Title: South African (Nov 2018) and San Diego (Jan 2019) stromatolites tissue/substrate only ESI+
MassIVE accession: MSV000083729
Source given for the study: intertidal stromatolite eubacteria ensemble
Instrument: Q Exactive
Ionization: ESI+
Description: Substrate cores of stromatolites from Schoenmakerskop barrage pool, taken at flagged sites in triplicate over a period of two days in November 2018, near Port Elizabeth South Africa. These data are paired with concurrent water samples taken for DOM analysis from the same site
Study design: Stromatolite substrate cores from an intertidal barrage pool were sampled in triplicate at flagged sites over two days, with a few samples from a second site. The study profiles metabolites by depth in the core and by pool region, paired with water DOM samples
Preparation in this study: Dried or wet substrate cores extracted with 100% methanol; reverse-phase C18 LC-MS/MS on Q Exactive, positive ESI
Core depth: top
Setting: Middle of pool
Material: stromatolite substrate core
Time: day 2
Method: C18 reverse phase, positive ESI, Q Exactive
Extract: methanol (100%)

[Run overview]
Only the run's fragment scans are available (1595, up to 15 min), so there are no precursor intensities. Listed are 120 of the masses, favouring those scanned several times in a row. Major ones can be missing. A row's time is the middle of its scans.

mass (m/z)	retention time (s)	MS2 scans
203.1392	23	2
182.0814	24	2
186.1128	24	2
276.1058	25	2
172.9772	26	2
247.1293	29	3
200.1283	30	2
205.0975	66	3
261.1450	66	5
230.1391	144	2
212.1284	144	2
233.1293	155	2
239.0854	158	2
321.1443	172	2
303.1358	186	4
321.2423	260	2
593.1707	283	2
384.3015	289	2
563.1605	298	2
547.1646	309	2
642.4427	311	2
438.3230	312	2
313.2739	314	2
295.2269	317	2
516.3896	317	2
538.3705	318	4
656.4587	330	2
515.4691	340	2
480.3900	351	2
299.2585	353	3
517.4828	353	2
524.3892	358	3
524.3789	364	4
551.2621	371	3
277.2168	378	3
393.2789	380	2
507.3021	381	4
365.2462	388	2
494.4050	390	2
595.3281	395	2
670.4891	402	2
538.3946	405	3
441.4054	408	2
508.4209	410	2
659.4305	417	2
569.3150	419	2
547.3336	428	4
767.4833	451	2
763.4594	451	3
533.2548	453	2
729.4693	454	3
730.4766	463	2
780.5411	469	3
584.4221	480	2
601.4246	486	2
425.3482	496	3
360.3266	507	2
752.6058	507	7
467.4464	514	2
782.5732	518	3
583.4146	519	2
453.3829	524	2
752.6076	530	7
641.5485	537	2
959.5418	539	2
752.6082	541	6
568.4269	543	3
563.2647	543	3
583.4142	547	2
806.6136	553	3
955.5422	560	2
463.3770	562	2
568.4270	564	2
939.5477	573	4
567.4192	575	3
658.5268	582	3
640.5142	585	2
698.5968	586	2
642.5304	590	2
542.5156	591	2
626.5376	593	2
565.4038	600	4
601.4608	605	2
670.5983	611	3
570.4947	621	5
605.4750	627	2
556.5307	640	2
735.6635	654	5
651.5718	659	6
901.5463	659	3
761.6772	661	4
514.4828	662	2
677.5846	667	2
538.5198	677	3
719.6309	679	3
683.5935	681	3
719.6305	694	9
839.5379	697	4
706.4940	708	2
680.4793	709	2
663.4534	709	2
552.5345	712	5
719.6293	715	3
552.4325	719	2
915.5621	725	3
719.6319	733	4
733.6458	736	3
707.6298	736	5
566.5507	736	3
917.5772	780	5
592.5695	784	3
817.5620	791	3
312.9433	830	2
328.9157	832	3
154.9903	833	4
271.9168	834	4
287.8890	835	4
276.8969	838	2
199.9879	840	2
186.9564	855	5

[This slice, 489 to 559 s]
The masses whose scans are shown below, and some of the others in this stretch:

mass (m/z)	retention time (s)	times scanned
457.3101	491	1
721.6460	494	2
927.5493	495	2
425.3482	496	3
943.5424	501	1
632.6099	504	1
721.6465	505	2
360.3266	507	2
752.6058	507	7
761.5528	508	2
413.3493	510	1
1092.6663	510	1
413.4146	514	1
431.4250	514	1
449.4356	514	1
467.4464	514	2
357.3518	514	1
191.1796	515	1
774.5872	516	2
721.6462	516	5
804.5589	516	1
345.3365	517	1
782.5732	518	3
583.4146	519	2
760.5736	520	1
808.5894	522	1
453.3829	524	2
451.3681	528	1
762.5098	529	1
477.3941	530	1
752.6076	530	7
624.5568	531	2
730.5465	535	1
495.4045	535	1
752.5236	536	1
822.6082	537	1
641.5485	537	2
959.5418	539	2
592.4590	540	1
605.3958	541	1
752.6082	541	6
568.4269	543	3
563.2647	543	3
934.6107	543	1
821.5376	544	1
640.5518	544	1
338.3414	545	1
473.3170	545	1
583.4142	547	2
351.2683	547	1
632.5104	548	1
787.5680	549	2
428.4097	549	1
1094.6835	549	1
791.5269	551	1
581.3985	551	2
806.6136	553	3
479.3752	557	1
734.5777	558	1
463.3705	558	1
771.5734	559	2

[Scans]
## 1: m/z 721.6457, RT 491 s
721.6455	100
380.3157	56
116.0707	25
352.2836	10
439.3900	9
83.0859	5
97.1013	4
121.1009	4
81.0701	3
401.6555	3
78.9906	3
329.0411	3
Tentative formulas, best first: C44H85N2O5+ 0.67. Assuming C44H85N2O5+: assigned product ions: 439.3900 C26H51N2O3+, 380.3157 C23H42NO3+, 352.2836 C21H38NO3+, 121.1009 C9H13+, 116.0707 C5H10NO2+, 97.1013 C7H13+, 83.0859 C6H11+, 81.0701 C6H9+.

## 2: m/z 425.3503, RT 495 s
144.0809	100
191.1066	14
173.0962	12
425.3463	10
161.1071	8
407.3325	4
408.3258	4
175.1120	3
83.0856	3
Fragments with one fitting formula: 161.1071 C10H13N2+, 144.0809 C10H10N+. Tentative formulas, best first: C21H50N2O4P+ 0.68; C23H45N4O3+ 0.24; C26H46N2NaO+ 0.08.

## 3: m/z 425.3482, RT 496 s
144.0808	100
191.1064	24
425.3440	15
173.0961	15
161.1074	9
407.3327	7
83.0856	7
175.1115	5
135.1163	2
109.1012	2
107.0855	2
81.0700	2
Tentative formulas, best first: C23H45N4O3+ 0.90. The first would be C23H44N4O3 as [M+H]+. Assuming C23H45N4O3+: assigned ions: 191.1064 C12H15O2+, 175.1115 C12H15O+, 173.0961 C12H13O+, 161.1074 C10H13N2+, 144.0808 C10H10N+, 83.0856 C6H11+.

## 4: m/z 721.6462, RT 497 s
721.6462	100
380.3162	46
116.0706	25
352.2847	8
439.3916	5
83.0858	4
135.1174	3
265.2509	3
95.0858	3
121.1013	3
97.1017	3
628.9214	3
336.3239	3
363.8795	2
Tentative formulas, best first: C44H85N2O5+ 0.79. Assuming C44H85N2O5+: assigned ions: 439.3916 C26H51N2O3+, 380.3162 C23H42NO3+, 352.2847 C21H38NO3+, 135.1174 C10H15+, 121.1013 C9H13+, 116.0706 C5H10NO2+, 97.1017 C7H13+, 95.0858 C7H11+, 83.0858 C6H11+.

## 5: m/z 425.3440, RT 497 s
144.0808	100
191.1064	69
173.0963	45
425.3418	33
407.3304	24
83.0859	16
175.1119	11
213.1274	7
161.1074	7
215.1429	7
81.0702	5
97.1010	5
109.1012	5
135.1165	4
The ion is C29H45O2+. (p = 0.98).
Assigned peaks:
- 425.3418 = C29H45O2+ precursor
- 407.3304 = C29H43O+
- 215.1429 = C15H19O+
- 213.1274 = C15H17O+
- 191.1064 = C12H15O2+
- 175.1119 = C12H15O+
- 173.0963 = C12H13O+
- 109.1012 = C8H13+
- 97.1010 = C7H13+
- 83.0859 = C6H11+
- 81.0702 = C6H9+
Structure candidates for C29H44O2 [M+H]+, most likely first:
- CC(CCC(C)C1CCC2C3=C(CCC21C)C1(C)CCC(O)CC1=CC3=O)C1CC1C 0.14
- C=C(C)C(CC)CCC(C)C1CCC2C3=C(CCC21C)C1(C)CCC(O)CC1=CC3=O (in silico) 0.03
- not listed 0.83

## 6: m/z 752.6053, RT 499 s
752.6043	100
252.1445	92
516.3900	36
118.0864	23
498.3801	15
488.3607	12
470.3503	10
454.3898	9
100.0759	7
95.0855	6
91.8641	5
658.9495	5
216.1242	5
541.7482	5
Tentative formulas, best first: C44H82NO8+ 0.79. The first would be C44H81NO8 as [M+H]+. Assuming C44H82NO8+: fragments: 516.3900 C28H54NO7+, 498.3801 C28H52NO6+, 488.3607 C26H50NO7+, 454.3898 C27H52NO4+, 252.1445 C10H22NO6+, 118.0864 C5H12NO2+, 100.0759 C5H10NO+, 95.0855 C7H11+.

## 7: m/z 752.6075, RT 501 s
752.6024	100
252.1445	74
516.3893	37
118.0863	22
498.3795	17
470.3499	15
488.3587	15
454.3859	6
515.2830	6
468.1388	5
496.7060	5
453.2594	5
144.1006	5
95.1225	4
Fragments with one fitting formula: 118.0863 C5H12NO2+. Tentative formulas, best first: C44H82NO8+ 0.16.

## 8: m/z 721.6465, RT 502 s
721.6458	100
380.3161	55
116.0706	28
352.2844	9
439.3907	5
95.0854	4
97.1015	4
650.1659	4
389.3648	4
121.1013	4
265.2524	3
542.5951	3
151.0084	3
Tentative formulas, best first: C44H85N2O5+ 0.66. Assuming C44H85N2O5+: peaks explained: 439.3907 C26H51N2O3+, 380.3161 C23H42NO3+, 352.2844 C21H38NO3+, 265.2524 C18H33O+, 121.1013 C9H13+, 116.0706 C5H10NO2+, 97.1015 C7H13+, 95.0854 C7H11+.

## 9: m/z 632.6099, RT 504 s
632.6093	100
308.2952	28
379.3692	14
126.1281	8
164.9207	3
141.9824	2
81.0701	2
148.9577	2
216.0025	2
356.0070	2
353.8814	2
The ion is C40H78N3O2+. (p = 0.95).
Assigned peaks:
- 632.6093 = C40H78N3O2+ precursor
- 379.3692 = C24H47N2O+
- 308.2952 = C20H38NO+
- 126.1281 = C8H16N+
- 81.0701 = C6H9+

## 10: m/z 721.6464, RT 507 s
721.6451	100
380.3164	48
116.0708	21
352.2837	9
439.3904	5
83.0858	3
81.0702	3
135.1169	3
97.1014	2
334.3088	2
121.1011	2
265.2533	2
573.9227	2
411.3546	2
Tentative formulas, best first: C44H85N2O5+ 0.78. Assuming C44H85N2O5+: assigned product ions: 439.3904 C26H51N2O3+, 380.3164 C23H42NO3+, 352.2837 C21H38NO3+, 265.2533 C18H33O+, 135.1169 C10H15+, 121.1011 C9H13+, 116.0708 C5H10NO2+, 97.1014 C7H13+, 83.0858 C6H11+, 81.0702 C6H9+.

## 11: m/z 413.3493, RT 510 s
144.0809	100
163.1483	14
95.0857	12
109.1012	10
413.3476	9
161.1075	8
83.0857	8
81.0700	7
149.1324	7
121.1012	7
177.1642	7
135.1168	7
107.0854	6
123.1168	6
C22H45N4O3+ fits the precursor's mass; [M+H]+ of C22H44N4O3. Structure not assigned.
Assigned peaks:
- 413.3476 = C22H45N4O3+ precursor
- 177.1642 = C13H21+
- 163.1483 = C12H19+
- 161.1075 = C10H13N2+
- 149.1324 = C11H17+
- 144.0809 = C10H10N+
- 135.1168 = C10H15+
- 123.1168 = C9H15+
- 121.1012 = C9H13+
- 109.1012 = C8H13+
- 107.0854 = C8H11+
- 95.0857 = C7H11+
- 83.0857 = C6H11+
- 81.0700 = C6H9+

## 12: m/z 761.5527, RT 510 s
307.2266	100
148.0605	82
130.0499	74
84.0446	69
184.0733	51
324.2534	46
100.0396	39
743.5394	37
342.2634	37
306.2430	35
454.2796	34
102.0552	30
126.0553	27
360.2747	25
Precursor loses H2O to 743.5394. Fragments with one fitting formula: 130.0499 C5H8NO3+, 126.0553 C6H8NO2+, 102.0552 C4H8NO2+, 100.0396 C4H6NO2+, 84.0446 C4H6NO+. Often a marker: 84.0446 (glutamate or glutamine fragment); isomers are possible.

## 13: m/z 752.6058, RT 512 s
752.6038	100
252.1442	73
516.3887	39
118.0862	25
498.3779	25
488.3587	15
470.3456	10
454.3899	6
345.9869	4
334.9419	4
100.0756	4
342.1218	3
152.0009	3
Tentative formulas, best first: C44H82NO8+ 0.61. The first would be C44H81NO8 as [M+H]+. Assuming C44H82NO8+: assigned ions: 516.3887 C28H54NO7+, 498.3779 C28H52NO6+, 488.3587 C26H50NO7+, 470.3456 C26H48NO6+, 454.3899 C27H52NO4+, 252.1442 C10H22NO6+, 118.0862 C5H12NO2+, 100.0756 C5H10NO+.

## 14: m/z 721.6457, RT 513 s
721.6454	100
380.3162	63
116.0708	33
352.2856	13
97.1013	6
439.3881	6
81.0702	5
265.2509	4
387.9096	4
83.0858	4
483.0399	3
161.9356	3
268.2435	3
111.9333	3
Tentative formulas, best first: C44H85N2O5+ 0.78. Assuming C44H85N2O5+: assigned product ions: 439.3881 C26H51N2O3+, 380.3162 C23H42NO3+, 352.2856 C21H38NO3+, 116.0708 C5H10NO2+, 97.1013 C7H13+, 83.0858 C6H11+, 81.0702 C6H9+.

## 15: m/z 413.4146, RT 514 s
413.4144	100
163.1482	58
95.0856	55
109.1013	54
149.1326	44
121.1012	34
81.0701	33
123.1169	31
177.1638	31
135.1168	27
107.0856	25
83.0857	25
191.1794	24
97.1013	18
The ion is C30H53+. Possibly formed in the source. (p = 0.94).
Assigned peaks:
- 413.4144 = C30H53+ precursor
- 191.1794 = C14H23+
- 177.1638 = C13H21+
- 163.1482 = C12H19+
- 149.1326 = C11H17+
- 135.1168 = C10H15+
- 123.1169 = C9H15+
- 121.1012 = C9H13+
- 109.1013 = C8H13+
- 107.0856 = C8H11+
- 97.1013 = C7H13+
- 95.0856 = C7H11+
- 83.0857 = C6H11+
- 81.0701 = C6H9+

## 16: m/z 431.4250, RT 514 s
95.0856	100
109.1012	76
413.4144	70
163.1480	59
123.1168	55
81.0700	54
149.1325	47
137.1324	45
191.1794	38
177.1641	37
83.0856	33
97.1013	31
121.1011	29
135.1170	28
Ion formula probably C30H55O+. (p = 0.69).
Assigned peaks:
- 413.4144 = C30H53+
- 191.1794 = C14H23+
- 177.1641 = C13H21+
- 163.1480 = C12H19+
- 149.1325 = C11H17+
- 137.1324 = C10H17+
- 135.1170 = C10H15+
- 123.1168 = C9H15+
- 121.1011 = C9H13+
- 109.1012 = C8H13+
- 97.1013 = C7H13+
- 95.0856 = C7H11+
- 83.0856 = C6H11+
- 81.0700 = C6H9+

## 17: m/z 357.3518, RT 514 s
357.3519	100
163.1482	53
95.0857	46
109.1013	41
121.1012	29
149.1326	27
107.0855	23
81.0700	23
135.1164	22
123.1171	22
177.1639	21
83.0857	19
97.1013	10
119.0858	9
Ion formula probably C26H45+. (p = 0.76).
Assigned peaks:
- 357.3519 = C26H45+ precursor
- 177.1639 = C13H21+
- 163.1482 = C12H19+
- 149.1326 = C11H17+
- 135.1164 = C10H15+
- 123.1171 = C9H15+
- 121.1012 = C9H13+
- 119.0858 = C9H11+
- 109.1013 = C8H13+
- 107.0855 = C8H11+
- 97.1013 = C7H13+
- 95.0857 = C7H11+
- 83.0857 = C6H11+
- 81.0700 = C6H9+

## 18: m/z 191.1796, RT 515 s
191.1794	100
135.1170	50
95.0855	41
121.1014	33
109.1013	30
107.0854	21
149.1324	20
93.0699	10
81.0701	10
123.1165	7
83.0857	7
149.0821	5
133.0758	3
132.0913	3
The ion is C14H23+. (p = 1.00).
Assigned peaks:
- 191.1794 = C14H23+ precursor
- 149.1324 = C11H17+
- 135.1170 = C10H15+
- 123.1165 = C9H15+
- 121.1014 = C9H13+
- 109.1013 = C8H13+
- 107.0854 = C8H11+
- 95.0855 = C7H11+
- 93.0699 = C7H9+
- 83.0857 = C6H11+
- 81.0701 = C6H9+

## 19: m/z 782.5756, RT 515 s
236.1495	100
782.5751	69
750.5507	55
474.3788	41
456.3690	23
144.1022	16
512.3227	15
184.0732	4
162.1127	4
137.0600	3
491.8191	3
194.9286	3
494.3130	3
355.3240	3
Precursor loses CH4O to 750.5507. Fragments with one fitting formula: 144.1022 C7H14NO2+.

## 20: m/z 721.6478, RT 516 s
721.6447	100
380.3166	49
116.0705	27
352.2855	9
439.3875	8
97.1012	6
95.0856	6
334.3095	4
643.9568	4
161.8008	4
Fragments with one fitting formula: 116.0705 C5H10NO2+, 97.1012 C7H13+, 95.0856 C7H11+. Tentative formulas, best first: C44H85N2O5+ 0.15.

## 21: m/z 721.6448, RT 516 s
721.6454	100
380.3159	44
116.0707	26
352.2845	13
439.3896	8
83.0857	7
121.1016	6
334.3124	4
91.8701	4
Tentative formulas, best first: C44H85N2O5+ 0.57. Assuming C44H85N2O5+: peaks explained: 439.3896 C26H51N2O3+, 380.3159 C23H42NO3+, 352.2845 C21H38NO3+, 121.1016 C9H13+, 116.0707 C5H10NO2+, 83.0857 C6H11+.

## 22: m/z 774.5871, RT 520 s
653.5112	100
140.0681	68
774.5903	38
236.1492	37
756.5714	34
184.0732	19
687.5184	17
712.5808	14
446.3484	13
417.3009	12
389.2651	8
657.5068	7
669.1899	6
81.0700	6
Fragments with one fitting formula: 81.0700 C6H9+.

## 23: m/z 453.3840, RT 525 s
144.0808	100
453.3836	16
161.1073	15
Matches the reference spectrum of FA 20:1 amide of tryptamine: C30H48N2O, ion [M+H]+. Class: N-acyl amide.
Assigned peaks:
- 453.3836 = C30H49N2O+ precursor
- 161.1073 = C10H13N2+
- 144.0808 = C10H10N+

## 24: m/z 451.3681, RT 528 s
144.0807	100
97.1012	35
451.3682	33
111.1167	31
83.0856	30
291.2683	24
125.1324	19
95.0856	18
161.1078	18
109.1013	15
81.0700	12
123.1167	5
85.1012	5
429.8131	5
Ion C30H47N2O+, likely [M+H]+ of C30H46N2O; structure open. (p = 0.79).
Assigned peaks:
- 451.3682 = C30H47N2O+ precursor
- 291.2683 = C20H35O+
- 161.1078 = C10H13N2+
- 144.0807 = C10H10N+
- 125.1324 = C9H17+
- 123.1167 = C9H15+
- 111.1167 = C8H15+
- 109.1013 = C8H13+
- 97.1012 = C7H13+
- 95.0856 = C7H11+
- 85.1012 = C6H13+
- 83.0856 = C6H11+
- 81.0700 = C6H9+

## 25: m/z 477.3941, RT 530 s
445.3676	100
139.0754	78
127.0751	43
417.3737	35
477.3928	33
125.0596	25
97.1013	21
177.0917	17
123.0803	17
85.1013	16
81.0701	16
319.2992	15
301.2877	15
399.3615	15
The ion is C30H53O4+. (p = 0.99). Class: Prenol lipids.
Assigned peaks:
- 477.3928 = C30H53O4+ precursor
- 445.3676 = C29H49O3+
- 417.3737 = C28H49O2+
- 399.3615 = C28H47O+
- 319.2992 = C22H39O+
- 177.0917 = C11H13O2+
- 139.0754 = C8H11O2+
- 127.0751 = C7H11O2+
- 125.0596 = C7H9O2+
- 123.0803 = C8H11O+
- 97.1013 = C7H13+
- 85.1013 = C6H13+
- 81.0701 = C6H9+

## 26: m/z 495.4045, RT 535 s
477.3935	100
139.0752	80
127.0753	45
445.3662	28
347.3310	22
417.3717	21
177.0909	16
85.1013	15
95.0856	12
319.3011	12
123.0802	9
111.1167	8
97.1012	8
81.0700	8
The ion is C30H55O5+. (p = 0.99).
Assigned peaks:
- 477.3935 = C30H53O4+
- 445.3662 = C29H49O3+
- 417.3717 = C28H49O2+
- 347.3310 = C24H43O+
- 319.3011 = C22H39O+
- 177.0909 = C11H13O2+
- 139.0752 = C8H11O2+
- 127.0753 = C7H11O2+
- 123.0802 = C8H11O+
- 111.1167 = C8H15+
- 97.1012 = C7H13+
- 95.0856 = C7H11+
- 85.1013 = C6H13+
- 81.0700 = C6H9+

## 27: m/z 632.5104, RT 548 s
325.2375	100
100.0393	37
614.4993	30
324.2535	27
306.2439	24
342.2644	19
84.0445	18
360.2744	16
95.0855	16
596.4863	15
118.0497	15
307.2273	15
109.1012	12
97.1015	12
Ion C35H70NO8+, likely [M+H]+ of C35H69NO8; structure open. (p = 0.92).
Assigned peaks:
- 614.4993 = C35H68NO7+
- 596.4863 = C35H66NO6+
- 360.2744 = C19H38NO5+
- 342.2644 = C19H36NO4+
- 325.2375 = C19H33O4+
- 324.2535 = C19H34NO3+
- 307.2273 = C19H31O3+
- 306.2439 = C19H32NO2+
- 118.0497 = C4H8NO3+
- 109.1012 = C8H13+
- 100.0393 = C4H6NO2+
- 97.1015 = C7H13+
- 95.0855 = C7H11+
- 84.0445 = C4H6NO+

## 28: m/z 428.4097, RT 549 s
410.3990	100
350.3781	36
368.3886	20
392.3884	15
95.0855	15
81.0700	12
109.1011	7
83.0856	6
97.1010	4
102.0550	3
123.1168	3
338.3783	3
Likely the lipid Cer 26:0;O2 (C26H53NO3, [M+H]+). (p = 0.82).
Assigned peaks:
- 410.3990 = C26H52NO2+
- 392.3884 = C26H50NO+
- 368.3886 = C24H50NO+
- 350.3781 = C24H48N+
- 109.1011 = C8H13+
- 97.1010 = C7H13+
- 95.0855 = C7H11+
- 83.0856 = C6H11+
- 81.0700 = C6H9+

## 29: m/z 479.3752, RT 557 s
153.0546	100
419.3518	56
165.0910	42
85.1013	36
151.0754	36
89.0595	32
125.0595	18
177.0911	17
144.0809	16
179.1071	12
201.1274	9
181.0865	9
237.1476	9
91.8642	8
Ion C29H51O5+, likely [M+H]+ of C29H50O5; structure open. (p = 0.94).
Assigned peaks:
- 419.3518 = C27H47O3+
- 237.1476 = C14H21O3+
- 201.1274 = C14H17O+
- 181.0865 = C10H13O3+
- 179.1071 = C11H15O2+
- 177.0911 = C11H13O2+
- 165.0910 = C10H13O2+
- 153.0546 = C8H9O3+
- 151.0754 = C9H11O2+
- 125.0595 = C7H9O2+
- 85.1013 = C6H13+

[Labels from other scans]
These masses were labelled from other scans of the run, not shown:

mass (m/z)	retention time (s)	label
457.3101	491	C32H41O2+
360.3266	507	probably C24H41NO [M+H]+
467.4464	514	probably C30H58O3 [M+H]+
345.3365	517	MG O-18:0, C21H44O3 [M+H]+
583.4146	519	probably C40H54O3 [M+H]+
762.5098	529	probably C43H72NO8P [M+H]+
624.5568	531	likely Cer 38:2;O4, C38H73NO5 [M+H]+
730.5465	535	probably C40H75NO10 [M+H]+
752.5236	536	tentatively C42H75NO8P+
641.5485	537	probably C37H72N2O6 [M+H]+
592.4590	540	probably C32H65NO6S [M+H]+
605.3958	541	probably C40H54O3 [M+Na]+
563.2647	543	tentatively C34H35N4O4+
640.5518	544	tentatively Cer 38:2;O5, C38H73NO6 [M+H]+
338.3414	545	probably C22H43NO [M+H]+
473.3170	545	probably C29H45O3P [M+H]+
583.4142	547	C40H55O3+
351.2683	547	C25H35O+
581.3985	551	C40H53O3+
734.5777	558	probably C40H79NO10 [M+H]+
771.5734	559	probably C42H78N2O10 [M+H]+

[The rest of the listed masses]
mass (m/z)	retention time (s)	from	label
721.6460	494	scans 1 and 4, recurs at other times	unassigned (perhaps background, or a peak's tail)
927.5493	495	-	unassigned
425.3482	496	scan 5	C29H45O2+
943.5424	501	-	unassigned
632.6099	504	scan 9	C40H78N3O2+
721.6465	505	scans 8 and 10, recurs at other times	unassigned (perhaps background, or a peak's tail)
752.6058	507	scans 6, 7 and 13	unassigned
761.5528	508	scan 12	unassigned
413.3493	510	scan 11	probably C22H44N4O3 [M+H]+
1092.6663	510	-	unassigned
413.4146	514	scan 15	C30H53+
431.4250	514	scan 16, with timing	probably [M+H-2H2O]+ of the molecule that gives 467.4464 (C30H58O3)
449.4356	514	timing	probably [M+H-H2O]+ of the molecule that gives 467.4464 (C30H58O3)
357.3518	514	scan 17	tentatively C26H45+
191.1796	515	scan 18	C14H23+
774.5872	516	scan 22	unassigned
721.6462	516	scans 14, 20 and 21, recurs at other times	unassigned (perhaps background, or a peak's tail)
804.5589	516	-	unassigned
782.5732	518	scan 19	unassigned
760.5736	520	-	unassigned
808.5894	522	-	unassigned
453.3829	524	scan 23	putatively FA 20:1 amide of tryptamine, C30H48N2O [M+H]+
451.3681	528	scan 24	probably C30H46N2O [M+H]+
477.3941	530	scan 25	C30H53O4+
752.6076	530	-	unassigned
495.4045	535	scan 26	C30H55O5+
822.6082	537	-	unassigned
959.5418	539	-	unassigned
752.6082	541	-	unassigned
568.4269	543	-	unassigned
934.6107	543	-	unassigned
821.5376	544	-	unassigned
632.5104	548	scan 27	probably C35H69NO8 [M+H]+
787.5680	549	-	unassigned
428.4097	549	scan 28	likely Cer 26:0;O2, C26H53NO3 [M+H]+
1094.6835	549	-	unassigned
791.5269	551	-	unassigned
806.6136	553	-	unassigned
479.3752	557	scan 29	probably C29H50O5 [M+H]+
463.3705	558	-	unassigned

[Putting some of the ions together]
- At 514 s, 3 masses probably come from one molecule, C30H58O3: 467.4464 [M+H]+, 449.4356 [M+H-H2O]+ and 431.4250 [M+H-2H2O]+.